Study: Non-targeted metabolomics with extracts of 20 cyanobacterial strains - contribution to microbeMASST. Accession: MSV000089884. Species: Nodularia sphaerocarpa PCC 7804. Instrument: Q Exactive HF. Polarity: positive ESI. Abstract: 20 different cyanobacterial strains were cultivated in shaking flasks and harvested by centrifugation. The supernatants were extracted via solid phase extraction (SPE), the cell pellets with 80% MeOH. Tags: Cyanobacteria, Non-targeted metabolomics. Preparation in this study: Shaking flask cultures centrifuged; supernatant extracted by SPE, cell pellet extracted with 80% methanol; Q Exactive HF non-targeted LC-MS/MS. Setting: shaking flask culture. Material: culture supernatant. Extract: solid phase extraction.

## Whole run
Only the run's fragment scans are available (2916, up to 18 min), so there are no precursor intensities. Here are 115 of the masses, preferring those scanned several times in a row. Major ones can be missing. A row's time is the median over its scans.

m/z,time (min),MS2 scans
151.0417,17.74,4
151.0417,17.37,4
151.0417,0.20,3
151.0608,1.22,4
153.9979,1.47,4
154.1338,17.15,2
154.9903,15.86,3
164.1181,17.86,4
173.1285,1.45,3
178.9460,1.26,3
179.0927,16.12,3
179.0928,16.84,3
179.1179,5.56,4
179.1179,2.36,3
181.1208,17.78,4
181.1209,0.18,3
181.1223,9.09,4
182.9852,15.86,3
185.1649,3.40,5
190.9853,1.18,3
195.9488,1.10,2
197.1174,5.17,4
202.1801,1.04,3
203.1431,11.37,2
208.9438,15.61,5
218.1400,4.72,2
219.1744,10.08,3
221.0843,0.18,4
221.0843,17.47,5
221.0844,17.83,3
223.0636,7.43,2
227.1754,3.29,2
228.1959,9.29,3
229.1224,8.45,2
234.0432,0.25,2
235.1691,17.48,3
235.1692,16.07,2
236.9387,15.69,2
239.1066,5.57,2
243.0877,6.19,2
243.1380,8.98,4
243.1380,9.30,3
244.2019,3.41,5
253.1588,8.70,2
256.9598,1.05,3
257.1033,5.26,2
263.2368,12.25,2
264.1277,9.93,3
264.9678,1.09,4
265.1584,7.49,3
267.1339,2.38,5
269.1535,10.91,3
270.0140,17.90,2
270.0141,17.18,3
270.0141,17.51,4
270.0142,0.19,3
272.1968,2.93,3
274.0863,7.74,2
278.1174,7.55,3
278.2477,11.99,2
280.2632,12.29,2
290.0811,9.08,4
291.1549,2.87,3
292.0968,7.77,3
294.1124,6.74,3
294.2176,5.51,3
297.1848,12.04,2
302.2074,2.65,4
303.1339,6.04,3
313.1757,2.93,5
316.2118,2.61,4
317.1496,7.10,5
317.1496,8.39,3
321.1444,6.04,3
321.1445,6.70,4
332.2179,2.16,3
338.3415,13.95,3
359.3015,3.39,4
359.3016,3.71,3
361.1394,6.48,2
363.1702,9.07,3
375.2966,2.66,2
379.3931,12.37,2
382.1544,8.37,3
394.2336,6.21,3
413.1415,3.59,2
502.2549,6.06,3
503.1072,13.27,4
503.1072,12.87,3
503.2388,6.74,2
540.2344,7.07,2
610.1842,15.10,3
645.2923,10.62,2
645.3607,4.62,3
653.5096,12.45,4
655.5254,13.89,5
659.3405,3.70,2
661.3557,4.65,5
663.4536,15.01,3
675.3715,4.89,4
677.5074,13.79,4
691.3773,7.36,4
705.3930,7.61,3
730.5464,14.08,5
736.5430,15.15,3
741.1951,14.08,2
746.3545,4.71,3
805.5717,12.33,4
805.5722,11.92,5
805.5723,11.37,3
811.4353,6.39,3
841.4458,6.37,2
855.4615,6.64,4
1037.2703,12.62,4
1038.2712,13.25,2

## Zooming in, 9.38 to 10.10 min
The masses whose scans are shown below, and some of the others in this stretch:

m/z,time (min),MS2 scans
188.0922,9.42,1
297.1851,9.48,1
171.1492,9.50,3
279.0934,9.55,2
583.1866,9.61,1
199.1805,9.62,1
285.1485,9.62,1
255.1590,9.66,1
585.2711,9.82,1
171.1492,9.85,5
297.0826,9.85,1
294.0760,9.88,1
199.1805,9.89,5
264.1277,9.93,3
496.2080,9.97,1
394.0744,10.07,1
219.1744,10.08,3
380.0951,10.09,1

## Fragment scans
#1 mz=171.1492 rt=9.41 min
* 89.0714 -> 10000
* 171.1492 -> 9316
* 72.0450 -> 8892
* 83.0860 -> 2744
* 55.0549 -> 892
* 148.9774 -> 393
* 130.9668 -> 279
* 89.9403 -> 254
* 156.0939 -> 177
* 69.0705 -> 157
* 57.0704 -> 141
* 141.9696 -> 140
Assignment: Likely formula C9H18N2O ([M+H]+, ion C9H19N2O+). Estimated probability 0.90.
Ranked candidates for C9H18N2O [M+H]+:
- 3-Cyclohexyl-1,1-dimethylurea, CN(C)C(=O)NC1CCCCC1: 28%
- something else: 72%
Fragment ions:
- 171.1492 C9H19N2O+ precursor
- 89.0714 C3H9N2O+ (C6H10 lost)
- 83.0860 C6H11+ (C3H8N2O lost)
- 72.0450 C3H6NO+ (C6H13N lost)
- 55.0549 C4H7+

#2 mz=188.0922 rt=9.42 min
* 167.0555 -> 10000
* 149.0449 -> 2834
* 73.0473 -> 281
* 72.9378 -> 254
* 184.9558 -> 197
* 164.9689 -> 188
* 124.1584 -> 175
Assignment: Reads as siloxane background ion. Estimated probability 0.95.

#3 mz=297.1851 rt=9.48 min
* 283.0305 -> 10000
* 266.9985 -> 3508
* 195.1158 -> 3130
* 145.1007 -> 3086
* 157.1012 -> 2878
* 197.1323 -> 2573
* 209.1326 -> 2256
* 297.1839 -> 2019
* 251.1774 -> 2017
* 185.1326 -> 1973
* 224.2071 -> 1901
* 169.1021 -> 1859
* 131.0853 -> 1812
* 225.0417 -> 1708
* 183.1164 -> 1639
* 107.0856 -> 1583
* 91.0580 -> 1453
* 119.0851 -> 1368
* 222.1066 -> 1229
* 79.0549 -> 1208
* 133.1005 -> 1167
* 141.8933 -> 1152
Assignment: Best ion formula, uncertain: C20H25O2+.

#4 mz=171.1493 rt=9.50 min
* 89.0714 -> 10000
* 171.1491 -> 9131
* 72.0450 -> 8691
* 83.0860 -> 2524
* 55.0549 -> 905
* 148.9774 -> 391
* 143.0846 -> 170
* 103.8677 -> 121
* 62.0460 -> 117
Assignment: Likely formula C9H18N2O ([M+H]+, ion C9H19N2O+). Estimated probability 0.91.
Ranked candidates for C9H18N2O [M+H]+:
- 3-Cyclohexyl-1,1-dimethylurea, CN(C)C(=O)NC1CCCCC1: 28%
- something else: 72%
Fragment ions:
- 171.1491 C9H19N2O+ precursor
- 89.0714 C3H9N2O+ (C6H10 lost)
- 83.0860 C6H11+ (C3H8N2O lost)
- 72.0450 C3H6NO+ (C6H13N lost)
- 55.0549 C4H7+

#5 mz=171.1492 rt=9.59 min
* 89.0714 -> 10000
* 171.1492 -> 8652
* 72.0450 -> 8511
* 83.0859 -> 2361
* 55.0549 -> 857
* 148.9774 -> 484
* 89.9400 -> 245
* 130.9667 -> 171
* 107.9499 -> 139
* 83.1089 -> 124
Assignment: Likely formula C9H18N2O ([M+H]+, ion C9H19N2O+). Estimated probability 0.91.
Ranked candidates for C9H18N2O [M+H]+:
- 3-Cyclohexyl-1,1-dimethylurea, CN(C)C(=O)NC1CCCCC1: 28%
- something else: 72%
Fragment ions:
- 171.1492 C9H19N2O+ precursor
- 89.0714 C3H9N2O+ (C6H10 lost)
- 83.0859 C6H11+ (C3H8N2O lost)
- 72.0450 C3H6NO+ (C6H13N lost)
- 55.0549 C4H7+

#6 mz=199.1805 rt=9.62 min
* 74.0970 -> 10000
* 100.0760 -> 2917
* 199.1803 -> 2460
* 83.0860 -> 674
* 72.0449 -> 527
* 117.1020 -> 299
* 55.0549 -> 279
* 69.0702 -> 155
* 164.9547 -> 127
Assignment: Likely formula C11H22N2O ([M+H]+, ion C11H23N2O+). Estimated probability 0.96.
Ranked candidates for C11H22N2O [M+H]+:
- 3-cyclohexyl-1,1-diethylurea, CCN(CC)C(=O)NC1CCCCC1: 20%
- something else: 80%
Fragment ions:
- 199.1803 C11H23N2O+ precursor
- 100.0760 C5H10NO+ (C6H13N lost)
- 83.0860 C6H11+
- 74.0970 C4H12N+
- 72.0449 C3H6NO+

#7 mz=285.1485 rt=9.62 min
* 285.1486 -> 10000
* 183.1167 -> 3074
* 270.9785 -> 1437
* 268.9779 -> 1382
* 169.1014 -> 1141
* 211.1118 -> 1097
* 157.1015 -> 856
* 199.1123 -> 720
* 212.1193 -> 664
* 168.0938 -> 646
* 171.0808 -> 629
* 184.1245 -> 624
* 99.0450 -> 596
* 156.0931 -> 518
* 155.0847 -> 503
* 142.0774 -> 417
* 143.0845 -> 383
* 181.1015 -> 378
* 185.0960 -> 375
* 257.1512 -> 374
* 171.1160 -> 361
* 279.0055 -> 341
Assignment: The ion is C18H21O3+. Estimated probability 0.92.
Fragment ions:
- 285.1486 C18H21O3+ precursor
- 212.1193 C15H16O+•
- 211.1118 C15H15O+ (C3H6O2 lost)
- 199.1123 C14H15O+ (C4H6O2 lost)
- 185.0960 C13H13O+
- 184.1245 C14H16+•
- 183.1167 C14H15+
- 181.1015 C14H13+
- 171.0808 C12H11O+
- 169.1014 C13H13+
- 168.0938 C13H12+•
- 157.1015 C12H13+
- 156.0931 C12H12+•
- 142.0774 C11H10+•
- 99.0450 C5H7O2+

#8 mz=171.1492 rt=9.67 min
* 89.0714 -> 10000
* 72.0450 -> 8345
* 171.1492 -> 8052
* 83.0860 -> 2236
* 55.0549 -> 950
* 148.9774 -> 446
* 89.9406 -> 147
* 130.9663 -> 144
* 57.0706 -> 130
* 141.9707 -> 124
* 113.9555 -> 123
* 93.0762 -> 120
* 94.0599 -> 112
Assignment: Likely formula C9H18N2O ([M+H]+, ion C9H19N2O+). Estimated probability 0.91.
Ranked candidates for C9H18N2O [M+H]+:
- 3-Cyclohexyl-1,1-dimethylurea, CN(C)C(=O)NC1CCCCC1: 28%
- something else: 72%
Fragment ions:
- 171.1492 C9H19N2O+ precursor
- 89.0714 C3H9N2O+ (C6H10 lost)
- 83.0860 C6H11+ (C3H8N2O lost)
- 72.0450 C3H6NO+ (C6H13N lost)
- 55.0549 C4H7+

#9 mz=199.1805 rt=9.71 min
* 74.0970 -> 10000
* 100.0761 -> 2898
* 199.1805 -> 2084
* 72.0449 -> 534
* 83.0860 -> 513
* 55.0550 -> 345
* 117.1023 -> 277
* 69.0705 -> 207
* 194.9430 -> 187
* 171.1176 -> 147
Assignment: Likely formula C11H22N2O ([M+H]+, ion C11H23N2O+). Estimated probability 0.96.
Ranked candidates for C11H22N2O [M+H]+:
- 3-cyclohexyl-1,1-diethylurea, CCN(CC)C(=O)NC1CCCCC1: 20%
- something else: 80%
Fragment ions:
- 199.1805 C11H23N2O+ precursor
- 100.0761 C5H10NO+ (C6H13N lost)
- 83.0860 C6H11+
- 74.0970 C4H12N+
- 72.0449 C3H6NO+

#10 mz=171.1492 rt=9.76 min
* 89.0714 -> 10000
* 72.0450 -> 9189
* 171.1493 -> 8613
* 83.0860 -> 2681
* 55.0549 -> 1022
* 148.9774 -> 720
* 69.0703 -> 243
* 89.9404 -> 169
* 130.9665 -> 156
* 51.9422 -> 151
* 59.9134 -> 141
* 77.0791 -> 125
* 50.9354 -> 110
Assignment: Likely formula C9H18N2O ([M+H]+, ion C9H19N2O+). Estimated probability 0.90.
Ranked candidates for C9H18N2O [M+H]+:
- 3-Cyclohexyl-1,1-dimethylurea, CN(C)C(=O)NC1CCCCC1: 28%
- something else: 72%
Fragment ions:
- 171.1493 C9H19N2O+ precursor
- 89.0714 C3H9N2O+ (C6H10 lost)
- 83.0860 C6H11+ (C3H8N2O lost)
- 72.0450 C3H6NO+ (C6H13N lost)
- 55.0549 C4H7+

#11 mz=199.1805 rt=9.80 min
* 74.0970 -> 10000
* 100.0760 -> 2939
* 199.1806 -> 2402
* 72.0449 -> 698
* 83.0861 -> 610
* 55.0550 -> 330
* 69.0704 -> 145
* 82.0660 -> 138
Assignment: Likely formula C11H22N2O ([M+H]+, ion C11H23N2O+). Estimated probability 0.96.
Ranked candidates for C11H22N2O [M+H]+:
- 3-cyclohexyl-1,1-diethylurea, CCN(CC)C(=O)NC1CCCCC1: 20%
- something else: 80%
Fragment ions:
- 199.1806 C11H23N2O+ precursor
- 100.0760 C5H10NO+ (C6H13N lost)
- 83.0861 C6H11+
- 74.0970 C4H12N+
- 72.0449 C3H6NO+

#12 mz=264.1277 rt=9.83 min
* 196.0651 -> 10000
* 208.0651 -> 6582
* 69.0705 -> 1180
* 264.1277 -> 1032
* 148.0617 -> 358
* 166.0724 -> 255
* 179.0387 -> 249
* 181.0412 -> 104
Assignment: Likely formula C12H17N5S ([M+H]+, ion C12H18N5S+). Estimated probability 0.99.
Ranked candidates for C12H17N5S [M+H]+:
- CSc1nc(NCC=C(C)C)c2ncn(C)c2n1: 50%
- CSc1nc(NCC=C(C)C)c2c(ncn2C)n1: 9%
- CSc1nc(NCC=C(C)C)c2n[nH]c(C)c2n1: 3%
- something else: 38%
Fragment ions:
- 264.1277 C12H18N5S+ precursor
- 208.0651 C8H10N5S+ (C4H8 lost)
- 196.0651 C7H10N5S+ (C5H8 lost)
- 69.0705 C5H9+

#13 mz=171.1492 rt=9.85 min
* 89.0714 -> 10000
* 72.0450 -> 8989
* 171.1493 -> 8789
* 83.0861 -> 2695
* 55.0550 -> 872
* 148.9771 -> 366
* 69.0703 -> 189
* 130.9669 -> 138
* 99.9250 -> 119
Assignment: Likely formula C9H18N2O ([M+H]+, ion C9H19N2O+). Estimated probability 0.91.
Ranked candidates for C9H18N2O [M+H]+:
- 3-Cyclohexyl-1,1-dimethylurea, CN(C)C(=O)NC1CCCCC1: 28%
- something else: 72%
Fragment ions:
- 171.1493 C9H19N2O+ precursor
- 89.0714 C3H9N2O+ (C6H10 lost)
- 83.0861 C6H11+ (C3H8N2O lost)
- 72.0450 C3H6NO+ (C6H13N lost)
- 55.0550 C4H7+

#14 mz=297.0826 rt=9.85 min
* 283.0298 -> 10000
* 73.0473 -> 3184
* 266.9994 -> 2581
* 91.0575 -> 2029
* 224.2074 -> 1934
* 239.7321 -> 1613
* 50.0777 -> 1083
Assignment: Likely iron adduct ion: FeC10H25O4S+. Estimated probability 0.68.

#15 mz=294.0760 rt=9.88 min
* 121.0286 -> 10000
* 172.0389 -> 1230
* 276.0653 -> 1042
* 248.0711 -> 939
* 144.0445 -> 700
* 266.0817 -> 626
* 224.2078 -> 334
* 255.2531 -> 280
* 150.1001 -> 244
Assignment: Likely formula C17H11NO4 ([M+H]+, ion C17H12NO4+). Estimated probability 0.94.
Ranked candidates for C17H11NO4 [M+H]+:
- C=c1ccc2nc(=CC(=O)c3ccc(O)cc3)c(=O)oc2c1: 13%
- 3-[2-(1,3-benzodioxol-5-yl)-2-oxoethylidene]-1H-indol-2-one, O=C1Nc2ccccc2C1=CC(=O)c1ccc2c(c1)OCO2: 6%
- something else: 81%
Fragment ions:
- 276.0653 C17H10NO3+ (H2O lost)
- 266.0817 C16H12NO3+ (CO lost)
- 248.0711 C16H10NO2+ (CH2O2 lost)
- 172.0389 C10H6NO2+
- 144.0445 C9H6NO+
- 121.0286 C7H5O2+

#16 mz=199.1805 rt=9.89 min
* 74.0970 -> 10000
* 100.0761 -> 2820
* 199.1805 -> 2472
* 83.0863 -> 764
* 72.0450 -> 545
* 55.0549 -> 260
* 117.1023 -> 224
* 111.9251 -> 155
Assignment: Likely formula C11H22N2O ([M+H]+, ion C11H23N2O+). Estimated probability 0.96.
Ranked candidates for C11H22N2O [M+H]+:
- 3-cyclohexyl-1,1-diethylurea, CCN(CC)C(=O)NC1CCCCC1: 20%
- something else: 80%
Fragment ions:
- 199.1805 C11H23N2O+ precursor
- 100.0761 C5H10NO+ (C6H13N lost)
- 83.0863 C6H11+
- 74.0970 C4H12N+
- 72.0450 C3H6NO+

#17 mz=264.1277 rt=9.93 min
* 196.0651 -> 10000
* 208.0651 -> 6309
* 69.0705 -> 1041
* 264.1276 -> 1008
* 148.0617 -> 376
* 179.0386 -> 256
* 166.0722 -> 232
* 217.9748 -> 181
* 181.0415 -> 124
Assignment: Likely formula C12H17N5S ([M+H]+, ion C12H18N5S+). Estimated probability 0.99.
Ranked candidates for C12H17N5S [M+H]+:
- CSc1nc(NCC=C(C)C)c2ncn(C)c2n1: 50%
- CSc1nc(NCC=C(C)C)c2c(ncn2C)n1: 9%
- CSc1nc(NCC=C(C)C)c2n[nH]c(C)c2n1: 3%
- something else: 38%
Fragment ions:
- 264.1276 C12H18N5S+ precursor
- 208.0651 C8H10N5S+ (C4H8 lost)
- 196.0651 C7H10N5S+ (C5H8 lost)
- 69.0705 C5H9+

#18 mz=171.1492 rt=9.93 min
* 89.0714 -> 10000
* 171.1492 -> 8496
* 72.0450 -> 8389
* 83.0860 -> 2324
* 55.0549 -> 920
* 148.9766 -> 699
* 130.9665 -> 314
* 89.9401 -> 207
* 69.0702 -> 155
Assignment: Likely formula C9H18N2O ([M+H]+, ion C9H19N2O+). Estimated probability 0.91.
Ranked candidates for C9H18N2O [M+H]+:
- 3-Cyclohexyl-1,1-dimethylurea, CN(C)C(=O)NC1CCCCC1: 28%
- something else: 72%
Fragment ions:
- 171.1492 C9H19N2O+ precursor
- 89.0714 C3H9N2O+ (C6H10 lost)
- 83.0860 C6H11+ (C3H8N2O lost)
- 72.0450 C3H6NO+ (C6H13N lost)
- 55.0549 C4H7+

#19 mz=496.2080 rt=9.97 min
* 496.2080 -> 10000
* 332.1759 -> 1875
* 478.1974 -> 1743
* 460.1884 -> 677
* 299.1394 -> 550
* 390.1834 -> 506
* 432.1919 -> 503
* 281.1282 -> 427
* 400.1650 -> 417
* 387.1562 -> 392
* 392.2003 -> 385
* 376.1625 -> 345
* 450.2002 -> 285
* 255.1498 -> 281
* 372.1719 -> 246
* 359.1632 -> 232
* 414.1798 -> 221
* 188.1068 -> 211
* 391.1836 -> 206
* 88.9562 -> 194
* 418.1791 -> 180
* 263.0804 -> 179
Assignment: The ion is C26H30N3O7+. Estimated probability 0.94. Likely class: Tetrapyrroles and derivatives.
Ranked candidates for C26H29N3O7 [M+H]+:
- C=CC1=C(C)C(=Cc2[nH]c(Cc3[nH]c(C(=O)O)c(C)c3CCC(=O)O)c(CCC(=O)O)c2C)NC1=O: 13%
- C=CC1=C(C)C(=O)NC1=Cc1[nH]c(Cc2[nH]c(C(=O)O)c(C)c2CCC(=O)O)c(CCC(=O)O)c1C: 11%
- something else: 76%
Fragment ions:
- 496.2080 C26H30N3O7+ precursor
- 478.1974 C26H28N3O6+ (H2O lost)
- 460.1884 C26H26N3O5+ (2 H2O lost)
- 432.1919 C25H26N3O4+ (CH2O2 + H2O lost)
- 414.1798 C22H26N2O6+•
- 400.1650 C21H24N2O6+•
- 392.2003 C25H28O4+•
- 390.1834 C25H26O4+•
- 387.1562 C20H23N2O6+
- 372.1719 C23H22N3O2+
- 359.1632 C22H21N3O2+•
- 332.1759 C21H22N3O+
- 299.1394 C17H19N2O3+
- 281.1282 C17H17N2O2+
- 255.1498 C16H19N2O+
- 188.1068 C12H14NO+

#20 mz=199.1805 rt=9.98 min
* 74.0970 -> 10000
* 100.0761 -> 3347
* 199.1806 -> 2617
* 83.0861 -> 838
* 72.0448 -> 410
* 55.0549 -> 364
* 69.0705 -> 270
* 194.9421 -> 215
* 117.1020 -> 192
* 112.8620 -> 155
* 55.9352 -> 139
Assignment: Likely formula C11H22N2O ([M+H]+, ion C11H23N2O+). Estimated probability 0.96.
Ranked candidates for C11H22N2O [M+H]+:
- 3-cyclohexyl-1,1-diethylurea, CCN(CC)C(=O)NC1CCCCC1: 20%
- something else: 80%
Fragment ions:
- 199.1806 C11H23N2O+ precursor
- 100.0761 C5H10NO+ (C6H13N lost)
- 83.0861 C6H11+
- 74.0970 C4H12N+
- 72.0448 C3H6NO+

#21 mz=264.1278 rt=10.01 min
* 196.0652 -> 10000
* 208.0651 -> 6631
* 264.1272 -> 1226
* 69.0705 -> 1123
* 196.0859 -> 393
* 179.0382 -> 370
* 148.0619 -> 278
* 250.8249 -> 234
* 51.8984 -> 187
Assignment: Likely formula C12H17N5S ([M+H]+, ion C12H18N5S+). Estimated probability 0.99.
Ranked candidates for C12H17N5S [M+H]+:
- CSc1nc(NCC=C(C)C)c2ncn(C)c2n1: 50%
- CSc1nc(NCC=C(C)C)c2c(ncn2C)n1: 9%
- CSc1nc(NCC=C(C)C)c2n[nH]c(C)c2n1: 3%
- something else: 38%
Fragment ions:
- 264.1272 C12H18N5S+ precursor
- 208.0651 C8H10N5S+ (C4H8 lost)
- 196.0652 C7H10N5S+ (C5H8 lost)
- 69.0705 C5H9+

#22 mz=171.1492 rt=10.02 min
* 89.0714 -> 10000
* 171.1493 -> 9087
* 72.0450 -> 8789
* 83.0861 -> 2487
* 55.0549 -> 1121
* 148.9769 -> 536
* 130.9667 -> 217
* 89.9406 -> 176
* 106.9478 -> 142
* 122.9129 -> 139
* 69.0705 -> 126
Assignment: Likely formula C9H18N2O ([M+H]+, ion C9H19N2O+). Estimated probability 0.91.
Ranked candidates for C9H18N2O [M+H]+:
- 3-Cyclohexyl-1,1-dimethylurea, CN(C)C(=O)NC1CCCCC1: 28%
- something else: 72%
Fragment ions:
- 171.1493 C9H19N2O+ precursor
- 89.0714 C3H9N2O+ (C6H10 lost)
- 83.0861 C6H11+ (C3H8N2O lost)
- 72.0450 C3H6NO+ (C6H13N lost)
- 55.0549 C4H7+

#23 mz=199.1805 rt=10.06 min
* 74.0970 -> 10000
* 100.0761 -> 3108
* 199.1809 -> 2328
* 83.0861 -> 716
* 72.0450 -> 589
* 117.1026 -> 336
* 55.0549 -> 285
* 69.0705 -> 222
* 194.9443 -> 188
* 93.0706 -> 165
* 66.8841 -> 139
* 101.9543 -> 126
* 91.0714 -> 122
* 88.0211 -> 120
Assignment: Likely formula C11H22N2O ([M+H]+, ion C11H23N2O+). Estimated probability 0.96. Likely class: Organic carbonic acids and derivatives.
Ranked candidates for C11H22N2O [M+H]+:
- 3-cyclohexyl-1,1-diethylurea, CCN(CC)C(=O)NC1CCCCC1: 20%
- something else: 80%
Fragment ions:
- 199.1809 C11H23N2O+ precursor
- 100.0761 C5H10NO+ (C6H13N lost)
- 83.0861 C6H11+
- 74.0970 C4H12N+
- 72.0450 C3H6NO+

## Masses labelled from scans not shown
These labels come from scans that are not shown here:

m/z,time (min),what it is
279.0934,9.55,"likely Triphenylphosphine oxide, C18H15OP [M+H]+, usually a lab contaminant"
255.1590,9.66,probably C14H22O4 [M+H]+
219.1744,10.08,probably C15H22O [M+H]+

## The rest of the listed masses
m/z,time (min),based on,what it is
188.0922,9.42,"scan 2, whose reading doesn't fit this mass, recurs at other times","unknown (perhaps background, or a peak's tail)"
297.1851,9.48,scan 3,tentatively C20H25O2+
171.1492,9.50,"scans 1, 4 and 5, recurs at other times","probably C9H18N2O [M+H]+ (perhaps background, or a peak's tail)"
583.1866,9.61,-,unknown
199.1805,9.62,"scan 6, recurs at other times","probably C11H22N2O [M+H]+ (perhaps background, or a peak's tail)"
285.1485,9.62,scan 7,C18H21O3+
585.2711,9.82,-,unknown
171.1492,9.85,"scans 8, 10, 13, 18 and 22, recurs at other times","probably C9H18N2O [M+H]+ (perhaps background, or a peak's tail)"
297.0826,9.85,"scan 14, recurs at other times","probably an iron adduct ion (perhaps background, or a peak's tail)"
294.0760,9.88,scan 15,probably C17H11NO4 [M+H]+
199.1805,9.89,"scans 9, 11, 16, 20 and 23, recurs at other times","probably C11H22N2O [M+H]+ (perhaps background, or a peak's tail)"
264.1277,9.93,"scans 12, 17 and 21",probably C12H17N5S [M+H]+
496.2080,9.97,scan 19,C26H30N3O7+
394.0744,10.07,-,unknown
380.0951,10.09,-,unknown